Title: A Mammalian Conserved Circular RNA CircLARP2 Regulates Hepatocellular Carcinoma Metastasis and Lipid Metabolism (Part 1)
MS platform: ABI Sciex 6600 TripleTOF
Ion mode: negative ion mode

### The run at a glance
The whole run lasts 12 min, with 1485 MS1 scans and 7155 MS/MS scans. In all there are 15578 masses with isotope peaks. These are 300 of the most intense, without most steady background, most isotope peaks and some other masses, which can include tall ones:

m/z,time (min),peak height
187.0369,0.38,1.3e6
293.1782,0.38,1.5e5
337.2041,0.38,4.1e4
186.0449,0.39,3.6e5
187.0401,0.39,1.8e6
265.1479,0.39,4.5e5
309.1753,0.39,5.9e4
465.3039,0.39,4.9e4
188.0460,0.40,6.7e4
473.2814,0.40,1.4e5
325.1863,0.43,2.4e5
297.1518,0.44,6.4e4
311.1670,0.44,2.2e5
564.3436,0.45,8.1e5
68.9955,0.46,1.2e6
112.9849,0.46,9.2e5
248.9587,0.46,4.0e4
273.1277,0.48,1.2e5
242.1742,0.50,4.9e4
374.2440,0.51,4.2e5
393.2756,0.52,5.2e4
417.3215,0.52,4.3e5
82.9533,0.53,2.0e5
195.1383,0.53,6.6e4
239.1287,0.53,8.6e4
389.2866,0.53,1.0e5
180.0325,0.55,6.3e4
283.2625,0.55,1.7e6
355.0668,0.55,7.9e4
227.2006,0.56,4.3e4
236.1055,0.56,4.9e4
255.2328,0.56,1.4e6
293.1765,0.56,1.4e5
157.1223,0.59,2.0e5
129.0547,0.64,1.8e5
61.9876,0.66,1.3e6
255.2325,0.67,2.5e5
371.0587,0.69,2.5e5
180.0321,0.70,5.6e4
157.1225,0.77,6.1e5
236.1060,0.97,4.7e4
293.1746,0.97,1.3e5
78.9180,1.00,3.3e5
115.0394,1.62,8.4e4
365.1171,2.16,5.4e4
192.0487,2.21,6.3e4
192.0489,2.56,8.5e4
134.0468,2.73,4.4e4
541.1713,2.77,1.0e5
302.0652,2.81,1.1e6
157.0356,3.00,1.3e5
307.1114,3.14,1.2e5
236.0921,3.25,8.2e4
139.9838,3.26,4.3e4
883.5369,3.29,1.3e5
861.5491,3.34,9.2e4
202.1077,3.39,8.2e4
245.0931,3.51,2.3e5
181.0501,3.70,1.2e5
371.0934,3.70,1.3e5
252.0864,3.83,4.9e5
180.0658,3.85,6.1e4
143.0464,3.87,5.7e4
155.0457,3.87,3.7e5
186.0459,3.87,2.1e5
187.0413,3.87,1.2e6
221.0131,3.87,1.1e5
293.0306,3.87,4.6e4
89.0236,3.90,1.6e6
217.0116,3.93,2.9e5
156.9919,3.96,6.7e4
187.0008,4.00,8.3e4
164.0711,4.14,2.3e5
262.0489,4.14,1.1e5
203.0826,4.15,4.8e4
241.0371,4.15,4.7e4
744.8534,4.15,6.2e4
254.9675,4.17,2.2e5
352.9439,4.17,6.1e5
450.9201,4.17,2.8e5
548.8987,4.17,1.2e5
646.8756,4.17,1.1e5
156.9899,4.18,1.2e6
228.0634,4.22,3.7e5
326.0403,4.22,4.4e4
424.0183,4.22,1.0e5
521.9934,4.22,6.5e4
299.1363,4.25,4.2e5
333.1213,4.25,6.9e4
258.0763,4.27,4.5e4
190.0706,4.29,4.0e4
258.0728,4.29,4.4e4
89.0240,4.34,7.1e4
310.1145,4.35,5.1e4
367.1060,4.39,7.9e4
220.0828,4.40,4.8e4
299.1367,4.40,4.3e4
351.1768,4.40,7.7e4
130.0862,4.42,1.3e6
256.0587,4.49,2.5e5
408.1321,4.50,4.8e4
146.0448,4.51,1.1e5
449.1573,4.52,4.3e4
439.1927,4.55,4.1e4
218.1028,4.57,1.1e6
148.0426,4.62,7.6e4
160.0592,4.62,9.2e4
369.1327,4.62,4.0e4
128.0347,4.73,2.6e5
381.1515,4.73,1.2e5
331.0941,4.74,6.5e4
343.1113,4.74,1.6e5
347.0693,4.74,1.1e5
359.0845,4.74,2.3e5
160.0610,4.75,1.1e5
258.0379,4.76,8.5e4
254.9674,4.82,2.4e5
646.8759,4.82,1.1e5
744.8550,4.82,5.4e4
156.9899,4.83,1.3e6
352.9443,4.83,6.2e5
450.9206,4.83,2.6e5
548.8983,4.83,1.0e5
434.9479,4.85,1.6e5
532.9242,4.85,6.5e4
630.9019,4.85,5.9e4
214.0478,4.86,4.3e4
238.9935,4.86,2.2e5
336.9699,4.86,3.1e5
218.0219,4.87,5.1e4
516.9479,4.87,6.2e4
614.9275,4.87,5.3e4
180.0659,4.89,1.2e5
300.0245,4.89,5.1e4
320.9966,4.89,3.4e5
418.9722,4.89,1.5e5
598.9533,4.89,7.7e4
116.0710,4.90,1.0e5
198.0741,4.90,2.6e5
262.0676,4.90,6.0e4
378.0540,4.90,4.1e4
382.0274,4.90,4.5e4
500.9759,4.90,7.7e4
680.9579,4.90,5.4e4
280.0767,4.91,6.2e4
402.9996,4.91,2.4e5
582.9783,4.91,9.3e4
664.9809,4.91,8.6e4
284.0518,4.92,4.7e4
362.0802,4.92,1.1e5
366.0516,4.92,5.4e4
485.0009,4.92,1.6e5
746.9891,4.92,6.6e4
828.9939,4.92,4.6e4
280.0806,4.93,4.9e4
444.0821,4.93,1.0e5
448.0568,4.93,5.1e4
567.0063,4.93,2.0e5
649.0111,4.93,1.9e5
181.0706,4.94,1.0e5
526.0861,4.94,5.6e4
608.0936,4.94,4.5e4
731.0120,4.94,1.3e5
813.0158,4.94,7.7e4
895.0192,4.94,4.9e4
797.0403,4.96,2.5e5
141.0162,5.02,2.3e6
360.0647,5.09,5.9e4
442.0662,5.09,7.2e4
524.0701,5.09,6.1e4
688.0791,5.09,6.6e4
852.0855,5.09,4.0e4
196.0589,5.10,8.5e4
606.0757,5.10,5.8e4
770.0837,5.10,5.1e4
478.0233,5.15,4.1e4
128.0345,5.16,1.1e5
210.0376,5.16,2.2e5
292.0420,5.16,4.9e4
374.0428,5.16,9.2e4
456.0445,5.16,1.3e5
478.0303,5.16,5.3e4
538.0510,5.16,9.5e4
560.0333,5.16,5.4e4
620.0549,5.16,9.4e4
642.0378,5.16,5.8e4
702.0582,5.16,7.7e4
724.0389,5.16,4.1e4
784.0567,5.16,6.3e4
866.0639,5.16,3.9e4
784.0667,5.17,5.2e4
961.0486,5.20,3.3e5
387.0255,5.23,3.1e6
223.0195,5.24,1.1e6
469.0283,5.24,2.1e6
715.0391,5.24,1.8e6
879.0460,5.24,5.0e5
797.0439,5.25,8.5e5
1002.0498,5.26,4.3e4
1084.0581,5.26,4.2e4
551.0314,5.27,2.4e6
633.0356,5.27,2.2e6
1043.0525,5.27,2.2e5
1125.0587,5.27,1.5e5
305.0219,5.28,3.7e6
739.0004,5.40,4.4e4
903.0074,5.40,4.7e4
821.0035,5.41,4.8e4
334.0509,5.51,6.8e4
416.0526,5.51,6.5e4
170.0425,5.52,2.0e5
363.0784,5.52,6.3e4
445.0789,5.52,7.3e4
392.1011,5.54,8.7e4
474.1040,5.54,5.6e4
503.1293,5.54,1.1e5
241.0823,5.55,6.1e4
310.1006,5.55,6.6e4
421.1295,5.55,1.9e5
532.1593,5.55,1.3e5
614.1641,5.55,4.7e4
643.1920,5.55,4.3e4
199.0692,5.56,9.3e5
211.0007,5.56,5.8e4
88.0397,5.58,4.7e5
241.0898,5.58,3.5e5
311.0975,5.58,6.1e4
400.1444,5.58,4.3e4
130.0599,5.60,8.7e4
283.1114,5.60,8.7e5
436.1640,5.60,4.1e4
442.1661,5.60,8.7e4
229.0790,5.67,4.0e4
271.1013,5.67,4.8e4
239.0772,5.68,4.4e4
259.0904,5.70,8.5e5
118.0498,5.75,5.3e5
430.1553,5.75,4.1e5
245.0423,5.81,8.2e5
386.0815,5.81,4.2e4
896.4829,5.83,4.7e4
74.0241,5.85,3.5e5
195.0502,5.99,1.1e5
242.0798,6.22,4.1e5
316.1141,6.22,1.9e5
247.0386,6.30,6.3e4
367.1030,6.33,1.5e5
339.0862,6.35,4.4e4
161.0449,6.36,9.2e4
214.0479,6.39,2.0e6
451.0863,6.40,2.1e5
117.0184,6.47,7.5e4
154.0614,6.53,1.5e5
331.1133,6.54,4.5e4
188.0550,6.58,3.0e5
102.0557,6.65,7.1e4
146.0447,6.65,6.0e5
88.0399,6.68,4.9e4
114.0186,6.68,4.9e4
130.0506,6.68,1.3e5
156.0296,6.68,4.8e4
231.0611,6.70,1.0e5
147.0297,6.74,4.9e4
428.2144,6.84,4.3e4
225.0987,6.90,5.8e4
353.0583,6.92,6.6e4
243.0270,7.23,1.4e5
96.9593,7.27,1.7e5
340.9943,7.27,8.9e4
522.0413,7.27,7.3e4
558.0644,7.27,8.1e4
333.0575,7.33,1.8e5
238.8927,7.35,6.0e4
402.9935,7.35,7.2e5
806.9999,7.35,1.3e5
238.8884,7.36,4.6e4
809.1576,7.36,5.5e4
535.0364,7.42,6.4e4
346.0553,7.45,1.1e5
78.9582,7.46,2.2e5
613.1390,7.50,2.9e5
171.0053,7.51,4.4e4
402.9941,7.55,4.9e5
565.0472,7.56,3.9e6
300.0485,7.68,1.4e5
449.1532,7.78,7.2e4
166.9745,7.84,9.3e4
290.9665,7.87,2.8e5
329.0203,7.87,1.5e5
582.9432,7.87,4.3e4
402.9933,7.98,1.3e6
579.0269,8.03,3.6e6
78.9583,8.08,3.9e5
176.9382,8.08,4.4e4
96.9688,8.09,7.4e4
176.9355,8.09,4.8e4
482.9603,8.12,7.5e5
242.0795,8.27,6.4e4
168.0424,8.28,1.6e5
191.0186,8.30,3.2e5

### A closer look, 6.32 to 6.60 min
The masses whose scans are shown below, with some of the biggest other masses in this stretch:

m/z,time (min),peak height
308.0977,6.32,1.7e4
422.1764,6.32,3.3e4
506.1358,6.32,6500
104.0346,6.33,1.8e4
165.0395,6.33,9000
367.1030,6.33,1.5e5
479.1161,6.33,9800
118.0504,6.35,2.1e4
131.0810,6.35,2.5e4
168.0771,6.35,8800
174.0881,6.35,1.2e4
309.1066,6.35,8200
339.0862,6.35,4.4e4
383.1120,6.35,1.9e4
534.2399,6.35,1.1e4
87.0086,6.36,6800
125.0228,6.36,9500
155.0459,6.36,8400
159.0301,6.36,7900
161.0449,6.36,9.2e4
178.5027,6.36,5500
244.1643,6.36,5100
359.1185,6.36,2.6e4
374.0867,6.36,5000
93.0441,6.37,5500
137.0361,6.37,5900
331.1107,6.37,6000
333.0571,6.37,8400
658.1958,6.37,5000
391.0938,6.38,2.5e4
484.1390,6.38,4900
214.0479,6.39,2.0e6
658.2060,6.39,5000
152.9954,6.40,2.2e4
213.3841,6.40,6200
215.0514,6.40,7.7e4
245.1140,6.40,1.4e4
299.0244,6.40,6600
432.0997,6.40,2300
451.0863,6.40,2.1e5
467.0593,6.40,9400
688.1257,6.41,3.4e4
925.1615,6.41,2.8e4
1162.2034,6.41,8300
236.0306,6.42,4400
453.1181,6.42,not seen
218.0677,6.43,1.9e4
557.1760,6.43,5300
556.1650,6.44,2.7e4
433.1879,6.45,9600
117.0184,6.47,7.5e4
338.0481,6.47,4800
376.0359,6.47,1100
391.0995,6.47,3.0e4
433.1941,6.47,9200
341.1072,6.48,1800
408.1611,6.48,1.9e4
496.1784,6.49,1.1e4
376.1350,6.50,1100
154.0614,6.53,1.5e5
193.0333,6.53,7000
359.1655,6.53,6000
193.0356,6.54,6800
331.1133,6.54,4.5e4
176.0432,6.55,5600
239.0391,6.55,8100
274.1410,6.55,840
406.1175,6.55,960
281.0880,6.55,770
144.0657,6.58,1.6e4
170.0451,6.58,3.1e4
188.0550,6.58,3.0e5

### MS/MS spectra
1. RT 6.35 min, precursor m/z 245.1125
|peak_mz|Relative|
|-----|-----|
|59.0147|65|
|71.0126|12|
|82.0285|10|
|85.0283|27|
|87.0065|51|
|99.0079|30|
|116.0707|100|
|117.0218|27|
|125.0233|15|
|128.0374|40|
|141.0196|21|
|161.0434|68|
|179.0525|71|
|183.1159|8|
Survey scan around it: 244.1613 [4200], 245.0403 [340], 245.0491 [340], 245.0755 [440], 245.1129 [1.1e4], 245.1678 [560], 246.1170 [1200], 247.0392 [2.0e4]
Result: Fragment formulas: 116.0707 C5H10NO2-, 99.0079 C4H3O3-, 59.0147 C2H3O2-. Ion C10H17N2O5-, likely [M-H]- of C10H18N2O5; structure open. Likely class: Carboxylic acids and derivatives.
Structure candidates for C10H18N2O5 [M-H]-, most likely first: gamma-glutamylvaline, CC(C)C(NC(=O)CCC(N)C(=O)O)C(=O)O, p=30% | 2-amino-5-[[(1S)-1-carboxybutyl]amino]-5-oxopentanoic acid, CCCC(NC(=O)CCC(N)C(=O)O)C(=O)O, p=14% | other, p=56%

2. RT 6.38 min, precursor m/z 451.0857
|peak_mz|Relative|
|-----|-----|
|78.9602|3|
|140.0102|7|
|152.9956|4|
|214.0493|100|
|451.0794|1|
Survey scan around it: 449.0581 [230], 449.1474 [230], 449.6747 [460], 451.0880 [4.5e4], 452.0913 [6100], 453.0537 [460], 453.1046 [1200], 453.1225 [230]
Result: Tentative composition C10H26N2NaO12P2-. This ion alone may not settle the call.

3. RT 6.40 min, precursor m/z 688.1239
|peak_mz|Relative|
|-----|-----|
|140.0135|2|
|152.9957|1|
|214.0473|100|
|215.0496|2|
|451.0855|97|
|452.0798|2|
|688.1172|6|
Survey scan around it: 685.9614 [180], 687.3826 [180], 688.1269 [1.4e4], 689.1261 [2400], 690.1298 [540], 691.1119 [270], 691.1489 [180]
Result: Ranked ion formulas (unconfirmed): C34H27NO13P-, score 0.27.

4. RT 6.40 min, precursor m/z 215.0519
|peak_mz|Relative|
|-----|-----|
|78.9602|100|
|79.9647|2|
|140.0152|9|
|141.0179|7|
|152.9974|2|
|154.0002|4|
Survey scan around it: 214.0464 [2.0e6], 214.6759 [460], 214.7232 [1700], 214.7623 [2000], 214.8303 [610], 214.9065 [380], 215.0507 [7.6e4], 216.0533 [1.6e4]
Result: The ion is C5H13NO6P-. What was isolated is the M+1 isotope of that ion.

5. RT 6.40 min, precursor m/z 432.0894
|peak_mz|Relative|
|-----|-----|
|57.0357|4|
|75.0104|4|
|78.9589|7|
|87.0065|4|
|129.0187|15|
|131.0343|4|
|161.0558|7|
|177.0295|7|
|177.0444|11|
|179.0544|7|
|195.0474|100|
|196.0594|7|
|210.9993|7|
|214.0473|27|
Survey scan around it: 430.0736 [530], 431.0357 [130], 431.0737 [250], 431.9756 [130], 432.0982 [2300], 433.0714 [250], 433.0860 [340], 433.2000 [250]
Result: Ranked ion formulas (unconfirmed): C16H22N3O7S2-, score 0.18.

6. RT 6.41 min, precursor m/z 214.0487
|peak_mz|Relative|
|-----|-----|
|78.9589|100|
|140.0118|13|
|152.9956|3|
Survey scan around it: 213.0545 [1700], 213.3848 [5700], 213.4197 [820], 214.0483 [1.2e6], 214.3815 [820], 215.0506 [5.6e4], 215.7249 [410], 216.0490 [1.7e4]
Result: The ion is C5H13NO6P-. Likely class: Glycerophospholipids.

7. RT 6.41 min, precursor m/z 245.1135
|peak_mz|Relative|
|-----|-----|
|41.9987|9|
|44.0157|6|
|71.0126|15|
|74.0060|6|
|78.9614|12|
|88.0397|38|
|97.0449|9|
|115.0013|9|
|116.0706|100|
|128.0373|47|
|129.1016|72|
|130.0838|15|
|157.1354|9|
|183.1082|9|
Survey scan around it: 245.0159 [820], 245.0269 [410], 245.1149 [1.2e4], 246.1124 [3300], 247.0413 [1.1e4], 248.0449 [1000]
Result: Fragments: 116.0706 C5H10NO2-, 88.0397 C3H6NO2-, 41.9987 CNO-. The ion is C10H17N2O5-. Likely class: Carboxylic acids and derivatives.

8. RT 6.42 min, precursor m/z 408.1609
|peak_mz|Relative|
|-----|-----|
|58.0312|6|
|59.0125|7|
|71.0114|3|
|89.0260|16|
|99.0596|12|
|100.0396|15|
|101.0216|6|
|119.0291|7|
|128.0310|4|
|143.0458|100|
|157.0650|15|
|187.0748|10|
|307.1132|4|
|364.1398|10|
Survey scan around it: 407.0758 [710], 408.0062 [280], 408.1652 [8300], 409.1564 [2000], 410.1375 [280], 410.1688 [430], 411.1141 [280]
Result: Small ions: 143.0458 C5H7N2O3-, 100.0396 C4H6NO2-.

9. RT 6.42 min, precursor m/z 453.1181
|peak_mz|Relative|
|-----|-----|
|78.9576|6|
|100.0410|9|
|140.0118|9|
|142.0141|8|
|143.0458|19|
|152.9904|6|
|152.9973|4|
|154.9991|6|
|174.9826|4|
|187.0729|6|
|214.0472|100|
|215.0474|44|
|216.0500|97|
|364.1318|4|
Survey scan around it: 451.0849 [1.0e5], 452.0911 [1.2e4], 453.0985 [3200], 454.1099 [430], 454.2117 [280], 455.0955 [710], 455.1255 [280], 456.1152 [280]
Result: Small ions: 143.0458 C5H7N2O3-, 142.0141 C5H4NO4-, 100.0410 C4H6NO2-.

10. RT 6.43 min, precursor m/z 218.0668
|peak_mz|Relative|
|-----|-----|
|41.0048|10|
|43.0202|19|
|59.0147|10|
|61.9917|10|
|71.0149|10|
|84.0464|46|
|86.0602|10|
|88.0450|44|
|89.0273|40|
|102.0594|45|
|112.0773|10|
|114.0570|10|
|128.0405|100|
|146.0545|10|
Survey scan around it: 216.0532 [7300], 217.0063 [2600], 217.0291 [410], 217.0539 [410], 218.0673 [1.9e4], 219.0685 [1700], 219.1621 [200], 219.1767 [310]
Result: Tentative composition C8H12NO6-. This scan alone may not settle the call. Some main peaks are unassigned, so the spectrum may be mixed.

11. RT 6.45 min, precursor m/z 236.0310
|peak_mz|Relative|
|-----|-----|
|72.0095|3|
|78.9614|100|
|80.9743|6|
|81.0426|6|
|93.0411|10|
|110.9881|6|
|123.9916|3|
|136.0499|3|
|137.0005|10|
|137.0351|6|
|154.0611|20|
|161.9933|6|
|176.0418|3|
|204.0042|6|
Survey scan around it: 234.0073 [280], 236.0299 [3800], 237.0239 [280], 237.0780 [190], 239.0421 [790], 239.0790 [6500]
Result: Tentative composition C5H12NNaO6P-. This ion alone may not settle the call. Some main peaks are unassigned, so the spectrum may be mixed.

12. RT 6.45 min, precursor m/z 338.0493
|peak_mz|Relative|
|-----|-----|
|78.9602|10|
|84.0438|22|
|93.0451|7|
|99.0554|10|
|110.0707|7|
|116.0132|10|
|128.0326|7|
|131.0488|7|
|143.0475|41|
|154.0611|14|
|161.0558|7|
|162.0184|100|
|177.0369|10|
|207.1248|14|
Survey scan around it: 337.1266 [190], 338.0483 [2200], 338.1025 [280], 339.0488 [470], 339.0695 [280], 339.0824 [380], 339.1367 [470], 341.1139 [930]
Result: Ion C10H16N3O6S2-, likely [M-H]- of C10H17N3O6S2; structure open.
Structure candidates for C10H17N3O6S2 [M-H]-, most likely first: CC(=O)NC(CSSCC(N)C(=O)NCC(=O)O)C(=O)O (in silico), p=22% | other, p=78%

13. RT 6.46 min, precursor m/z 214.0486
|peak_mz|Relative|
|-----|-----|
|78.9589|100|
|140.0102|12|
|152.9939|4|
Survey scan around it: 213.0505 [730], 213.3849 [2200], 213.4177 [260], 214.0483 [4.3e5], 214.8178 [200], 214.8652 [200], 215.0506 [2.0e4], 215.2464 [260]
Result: The ion is C5H13NO6P-. Likely class: Glycerophospholipids.

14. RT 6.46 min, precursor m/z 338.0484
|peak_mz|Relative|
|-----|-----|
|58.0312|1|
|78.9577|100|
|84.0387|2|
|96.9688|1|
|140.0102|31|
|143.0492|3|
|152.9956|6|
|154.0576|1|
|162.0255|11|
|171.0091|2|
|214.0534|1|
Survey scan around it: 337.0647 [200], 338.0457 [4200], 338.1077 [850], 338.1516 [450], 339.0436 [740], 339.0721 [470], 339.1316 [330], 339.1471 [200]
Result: The ion is C10H16N3O6S2-. This scan alone may not settle the call. Some main peaks are unassigned, so the spectrum may be mixed.

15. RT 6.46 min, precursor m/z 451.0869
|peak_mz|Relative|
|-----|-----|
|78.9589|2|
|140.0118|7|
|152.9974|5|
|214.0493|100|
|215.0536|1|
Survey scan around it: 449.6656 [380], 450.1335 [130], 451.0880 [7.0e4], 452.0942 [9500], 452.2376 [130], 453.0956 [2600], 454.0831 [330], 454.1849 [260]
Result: Tentative composition C10H26N2NaO12P2-. This ion alone may not settle the call.

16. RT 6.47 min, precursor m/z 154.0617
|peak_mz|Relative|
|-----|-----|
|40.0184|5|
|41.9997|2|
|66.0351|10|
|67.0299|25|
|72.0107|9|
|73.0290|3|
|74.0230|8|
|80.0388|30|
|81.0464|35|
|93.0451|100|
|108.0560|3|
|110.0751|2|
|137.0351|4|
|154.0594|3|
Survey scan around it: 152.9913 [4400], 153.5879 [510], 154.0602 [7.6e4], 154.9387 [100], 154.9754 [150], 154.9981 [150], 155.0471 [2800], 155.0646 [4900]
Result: [M-H]- of histidine (C6H9N3O2); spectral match. NC(Cc1cnc[nH]1)C(=O)O. (Organic acids and derivatives / Carboxylic acids and derivatives)

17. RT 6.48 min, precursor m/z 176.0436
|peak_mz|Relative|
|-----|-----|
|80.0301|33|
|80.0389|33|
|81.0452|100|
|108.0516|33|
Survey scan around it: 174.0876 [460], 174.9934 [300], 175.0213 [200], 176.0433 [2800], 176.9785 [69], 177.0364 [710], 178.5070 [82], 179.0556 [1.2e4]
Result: Appears at about the same time as scan 16, and the two masses fit one molecule, C6H9N3O2, as [M-H]- there and [M+Na-2H]- here. [M+Na-2H]- of C6H9N3O2, probably histidine, NC(Cc1c[nH]cn1)C(=O)O. Likely class: Carboxylic acids and derivatives. This ion alone may not settle the call.

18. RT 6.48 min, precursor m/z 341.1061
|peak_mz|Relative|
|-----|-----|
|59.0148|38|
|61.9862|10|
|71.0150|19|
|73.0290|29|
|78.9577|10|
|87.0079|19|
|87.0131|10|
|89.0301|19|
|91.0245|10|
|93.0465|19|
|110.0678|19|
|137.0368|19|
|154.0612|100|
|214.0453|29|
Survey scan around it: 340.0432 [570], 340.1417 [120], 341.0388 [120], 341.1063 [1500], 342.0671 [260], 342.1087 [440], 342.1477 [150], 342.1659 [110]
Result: Small ions: 154.0612 C6H8N3O2-, 87.0079 C3H3O3-, 73.0290 C3H5O2-, 59.0148 C2H3O2-.

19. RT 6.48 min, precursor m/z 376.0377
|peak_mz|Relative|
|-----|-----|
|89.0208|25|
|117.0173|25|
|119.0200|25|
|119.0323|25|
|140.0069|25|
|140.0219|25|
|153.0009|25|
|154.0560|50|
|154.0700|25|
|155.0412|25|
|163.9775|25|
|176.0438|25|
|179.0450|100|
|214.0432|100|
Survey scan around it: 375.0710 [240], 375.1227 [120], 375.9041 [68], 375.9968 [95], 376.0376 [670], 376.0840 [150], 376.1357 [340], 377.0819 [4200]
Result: No confident match or formula. The spectrum may be mixed.

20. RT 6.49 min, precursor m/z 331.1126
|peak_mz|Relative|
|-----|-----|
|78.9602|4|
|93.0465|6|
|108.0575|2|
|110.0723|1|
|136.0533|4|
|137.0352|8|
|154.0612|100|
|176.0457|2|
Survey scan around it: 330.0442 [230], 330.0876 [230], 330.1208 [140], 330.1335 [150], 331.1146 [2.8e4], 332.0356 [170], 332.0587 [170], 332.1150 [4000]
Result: Comes out with scan 16, and together they fit one molecule, C6H9N3O2, as [M-H]- there and [2M+Na-2H]- here. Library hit: histidine; C6H9N3O2; [2M+Na-2H]-; NC(Cc1cnc[nH]1)C(=O)O. Class: Organic acids and derivatives / Carboxylic acids and derivatives.

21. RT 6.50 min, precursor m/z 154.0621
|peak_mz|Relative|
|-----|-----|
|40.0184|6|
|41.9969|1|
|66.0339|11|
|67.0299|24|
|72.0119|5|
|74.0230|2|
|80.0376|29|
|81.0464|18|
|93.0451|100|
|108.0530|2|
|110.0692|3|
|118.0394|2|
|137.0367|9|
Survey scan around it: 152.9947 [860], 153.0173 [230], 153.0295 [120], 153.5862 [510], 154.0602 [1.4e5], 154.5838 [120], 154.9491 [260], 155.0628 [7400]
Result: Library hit: histidine; C6H9N3O2; [M-H]-; NC(Cc1cnc[nH]1)C(=O)O. (Organic acids and derivatives / Carboxylic acids and derivatives)

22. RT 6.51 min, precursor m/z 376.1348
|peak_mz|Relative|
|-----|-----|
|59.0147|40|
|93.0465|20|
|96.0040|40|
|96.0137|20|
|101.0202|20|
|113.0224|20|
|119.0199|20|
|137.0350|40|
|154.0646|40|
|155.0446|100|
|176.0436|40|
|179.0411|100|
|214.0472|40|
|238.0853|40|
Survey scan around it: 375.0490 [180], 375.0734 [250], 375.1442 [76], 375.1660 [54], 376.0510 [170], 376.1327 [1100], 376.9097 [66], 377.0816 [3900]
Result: Tentative composition C14H22N3O9-. This ion alone may not settle the call.

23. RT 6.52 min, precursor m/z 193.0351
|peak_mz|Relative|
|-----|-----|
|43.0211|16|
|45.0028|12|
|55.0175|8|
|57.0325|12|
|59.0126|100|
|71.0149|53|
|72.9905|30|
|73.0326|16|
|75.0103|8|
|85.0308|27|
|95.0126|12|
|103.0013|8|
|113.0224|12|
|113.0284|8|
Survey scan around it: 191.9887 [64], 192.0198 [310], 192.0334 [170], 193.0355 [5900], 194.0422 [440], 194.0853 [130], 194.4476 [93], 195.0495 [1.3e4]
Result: Tentative composition C6H9O7-. This ion alone may not settle the call.

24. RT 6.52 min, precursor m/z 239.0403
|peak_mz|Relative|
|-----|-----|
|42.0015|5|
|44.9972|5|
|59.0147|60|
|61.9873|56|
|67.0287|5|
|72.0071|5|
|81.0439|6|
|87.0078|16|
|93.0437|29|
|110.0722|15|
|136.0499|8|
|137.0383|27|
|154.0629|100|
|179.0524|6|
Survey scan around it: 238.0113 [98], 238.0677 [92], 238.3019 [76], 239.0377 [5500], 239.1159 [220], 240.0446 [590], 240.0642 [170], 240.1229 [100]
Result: The ion is C7H11O9-. This ion alone may not settle the call. Some main peaks are unassigned, so the spectrum may be mixed.

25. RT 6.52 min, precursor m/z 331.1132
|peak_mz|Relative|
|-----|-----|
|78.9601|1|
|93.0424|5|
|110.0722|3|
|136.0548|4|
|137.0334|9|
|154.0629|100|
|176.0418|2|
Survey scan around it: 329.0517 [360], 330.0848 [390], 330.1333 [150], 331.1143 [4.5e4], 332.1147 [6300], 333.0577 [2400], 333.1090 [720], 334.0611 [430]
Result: Elutes with scan 16, and together they fit one molecule, C6H9N3O2, as [M-H]- there and [2M+Na-2H]- here. Level 2: histidine | C6H9N3O2 | [2M+Na-2H]- | NC(Cc1cnc[nH]1)C(=O)O. Belongs to Organic acids and derivatives > Carboxylic acids and derivatives.

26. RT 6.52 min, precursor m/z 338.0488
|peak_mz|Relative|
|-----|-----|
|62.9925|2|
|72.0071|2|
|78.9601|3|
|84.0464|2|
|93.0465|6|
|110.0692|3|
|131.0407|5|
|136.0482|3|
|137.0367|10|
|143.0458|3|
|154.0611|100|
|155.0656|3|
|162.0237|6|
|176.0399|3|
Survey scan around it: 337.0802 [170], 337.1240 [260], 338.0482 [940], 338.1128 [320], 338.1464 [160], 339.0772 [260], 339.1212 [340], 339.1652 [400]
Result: Ion C10H16N3O6S2-, likely [M-H]- of C10H17N3O6S2; structure open. This scan alone may not settle the call.
Structure candidates for C10H17N3O6S2 [M-H]-, most likely first: CC(=O)NC(CSSCC(N)C(=O)NCC(=O)O)C(=O)O (in silico), p=18% | other, p=82%

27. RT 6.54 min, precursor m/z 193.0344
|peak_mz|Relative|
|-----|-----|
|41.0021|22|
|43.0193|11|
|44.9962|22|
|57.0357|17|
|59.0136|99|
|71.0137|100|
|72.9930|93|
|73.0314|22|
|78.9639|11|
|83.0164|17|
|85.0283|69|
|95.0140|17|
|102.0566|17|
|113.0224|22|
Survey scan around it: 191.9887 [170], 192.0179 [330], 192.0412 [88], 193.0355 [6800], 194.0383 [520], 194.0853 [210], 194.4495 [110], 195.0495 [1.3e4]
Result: The ion is C6H9O7-. Likely class: Organooxygen compounds.

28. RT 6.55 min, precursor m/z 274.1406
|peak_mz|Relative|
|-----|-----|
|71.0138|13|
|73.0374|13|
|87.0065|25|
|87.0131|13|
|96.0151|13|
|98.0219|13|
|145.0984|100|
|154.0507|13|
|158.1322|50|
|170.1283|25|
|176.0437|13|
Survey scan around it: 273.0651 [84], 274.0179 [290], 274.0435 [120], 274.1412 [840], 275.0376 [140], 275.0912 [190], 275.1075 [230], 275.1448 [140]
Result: Ion C11H20N3O5-, likely [M-H]- of C11H21N3O5; structure open. This scan alone may not settle the call.

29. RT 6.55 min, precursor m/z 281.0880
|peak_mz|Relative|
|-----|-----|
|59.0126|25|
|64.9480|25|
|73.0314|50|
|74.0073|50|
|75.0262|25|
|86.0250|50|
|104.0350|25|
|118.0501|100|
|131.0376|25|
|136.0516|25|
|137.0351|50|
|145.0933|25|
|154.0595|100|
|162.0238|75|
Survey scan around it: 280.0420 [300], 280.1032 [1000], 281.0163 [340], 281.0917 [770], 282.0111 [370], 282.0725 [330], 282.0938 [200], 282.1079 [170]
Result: Small ions: 118.0501 C4H8NO3-, 104.0350 C3H6NO3-, 86.0250 C3H4NO2-.

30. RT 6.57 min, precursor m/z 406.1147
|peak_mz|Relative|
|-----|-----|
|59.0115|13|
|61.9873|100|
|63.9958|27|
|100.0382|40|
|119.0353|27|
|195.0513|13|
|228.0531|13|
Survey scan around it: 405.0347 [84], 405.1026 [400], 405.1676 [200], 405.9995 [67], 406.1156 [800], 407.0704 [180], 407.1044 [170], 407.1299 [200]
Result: No annotation.

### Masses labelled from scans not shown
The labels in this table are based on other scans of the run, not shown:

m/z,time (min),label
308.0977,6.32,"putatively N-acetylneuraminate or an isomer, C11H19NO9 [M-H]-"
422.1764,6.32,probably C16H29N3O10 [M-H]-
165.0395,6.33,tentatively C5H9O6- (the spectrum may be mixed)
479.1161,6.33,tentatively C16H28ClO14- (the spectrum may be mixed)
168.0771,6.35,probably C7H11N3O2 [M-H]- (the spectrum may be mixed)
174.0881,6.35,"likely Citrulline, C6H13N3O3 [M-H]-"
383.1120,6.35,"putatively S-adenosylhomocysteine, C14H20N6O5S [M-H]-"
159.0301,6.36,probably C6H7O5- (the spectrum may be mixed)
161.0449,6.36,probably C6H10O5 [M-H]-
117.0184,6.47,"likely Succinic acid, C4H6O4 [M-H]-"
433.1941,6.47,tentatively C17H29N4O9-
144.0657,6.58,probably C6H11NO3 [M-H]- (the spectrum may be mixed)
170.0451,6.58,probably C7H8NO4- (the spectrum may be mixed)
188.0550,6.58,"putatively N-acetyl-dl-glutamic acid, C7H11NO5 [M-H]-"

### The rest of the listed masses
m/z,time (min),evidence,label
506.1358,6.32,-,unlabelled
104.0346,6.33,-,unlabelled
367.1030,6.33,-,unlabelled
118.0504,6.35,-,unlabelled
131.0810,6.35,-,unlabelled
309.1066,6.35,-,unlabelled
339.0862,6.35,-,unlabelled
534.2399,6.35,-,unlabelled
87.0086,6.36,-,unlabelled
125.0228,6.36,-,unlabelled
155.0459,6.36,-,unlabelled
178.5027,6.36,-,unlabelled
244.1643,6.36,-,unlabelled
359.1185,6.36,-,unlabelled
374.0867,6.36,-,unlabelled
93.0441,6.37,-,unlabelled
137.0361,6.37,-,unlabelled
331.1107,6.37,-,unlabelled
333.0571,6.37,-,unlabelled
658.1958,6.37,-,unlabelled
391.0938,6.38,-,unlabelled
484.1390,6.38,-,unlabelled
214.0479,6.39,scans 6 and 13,C5H13NO6P-
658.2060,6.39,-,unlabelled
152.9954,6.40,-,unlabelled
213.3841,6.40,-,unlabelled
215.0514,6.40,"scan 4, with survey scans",probably an isotope peak of 214.0479
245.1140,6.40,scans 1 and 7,probably C10H18N2O5 [M-H]-
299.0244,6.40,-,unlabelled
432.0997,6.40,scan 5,unlabelled
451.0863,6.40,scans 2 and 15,tentatively C10H26N2NaO12P2-
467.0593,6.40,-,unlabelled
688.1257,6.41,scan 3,unlabelled
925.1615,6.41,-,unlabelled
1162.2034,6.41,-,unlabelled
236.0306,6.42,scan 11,tentatively C5H12NNaO6P- (the spectrum may be mixed)
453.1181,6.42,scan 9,unlabelled
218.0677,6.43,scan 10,tentatively C8H12NO6- (the spectrum may be mixed)
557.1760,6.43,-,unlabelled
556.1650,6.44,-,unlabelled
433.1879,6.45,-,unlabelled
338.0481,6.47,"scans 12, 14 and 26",probably C10H17N3O6S2 [M-H]-
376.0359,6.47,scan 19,unlabelled
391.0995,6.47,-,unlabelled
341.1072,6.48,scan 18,unlabelled
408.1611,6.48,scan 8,unlabelled
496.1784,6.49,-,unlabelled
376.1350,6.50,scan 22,tentatively C14H22N3O9-
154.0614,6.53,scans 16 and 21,"putatively histidine, C6H9N3O2 [M-H]-"
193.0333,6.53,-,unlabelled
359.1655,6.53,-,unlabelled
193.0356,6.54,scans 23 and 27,tentatively C6H9O7-
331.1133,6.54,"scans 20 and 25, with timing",probably [2M+Na-2H]- of the molecule that gives 154.0614 (putatively histidine)
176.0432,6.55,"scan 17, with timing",probably [M+Na-2H]- of the molecule that gives 154.0614 (putatively histidine)
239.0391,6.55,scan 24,probably C7H11O9- (the spectrum may be mixed)
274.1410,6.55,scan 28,probably C11H21N3O5 [M-H]-
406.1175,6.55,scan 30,unlabelled
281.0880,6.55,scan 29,unlabelled

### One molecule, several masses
- At 6.53 min, 3 masses probably come from one molecule, putatively histidine (C6H9N3O2): 154.0614 [M-H]-, 176.0432 [M+Na-2H]- and 331.1133 [2M+Na-2H]-.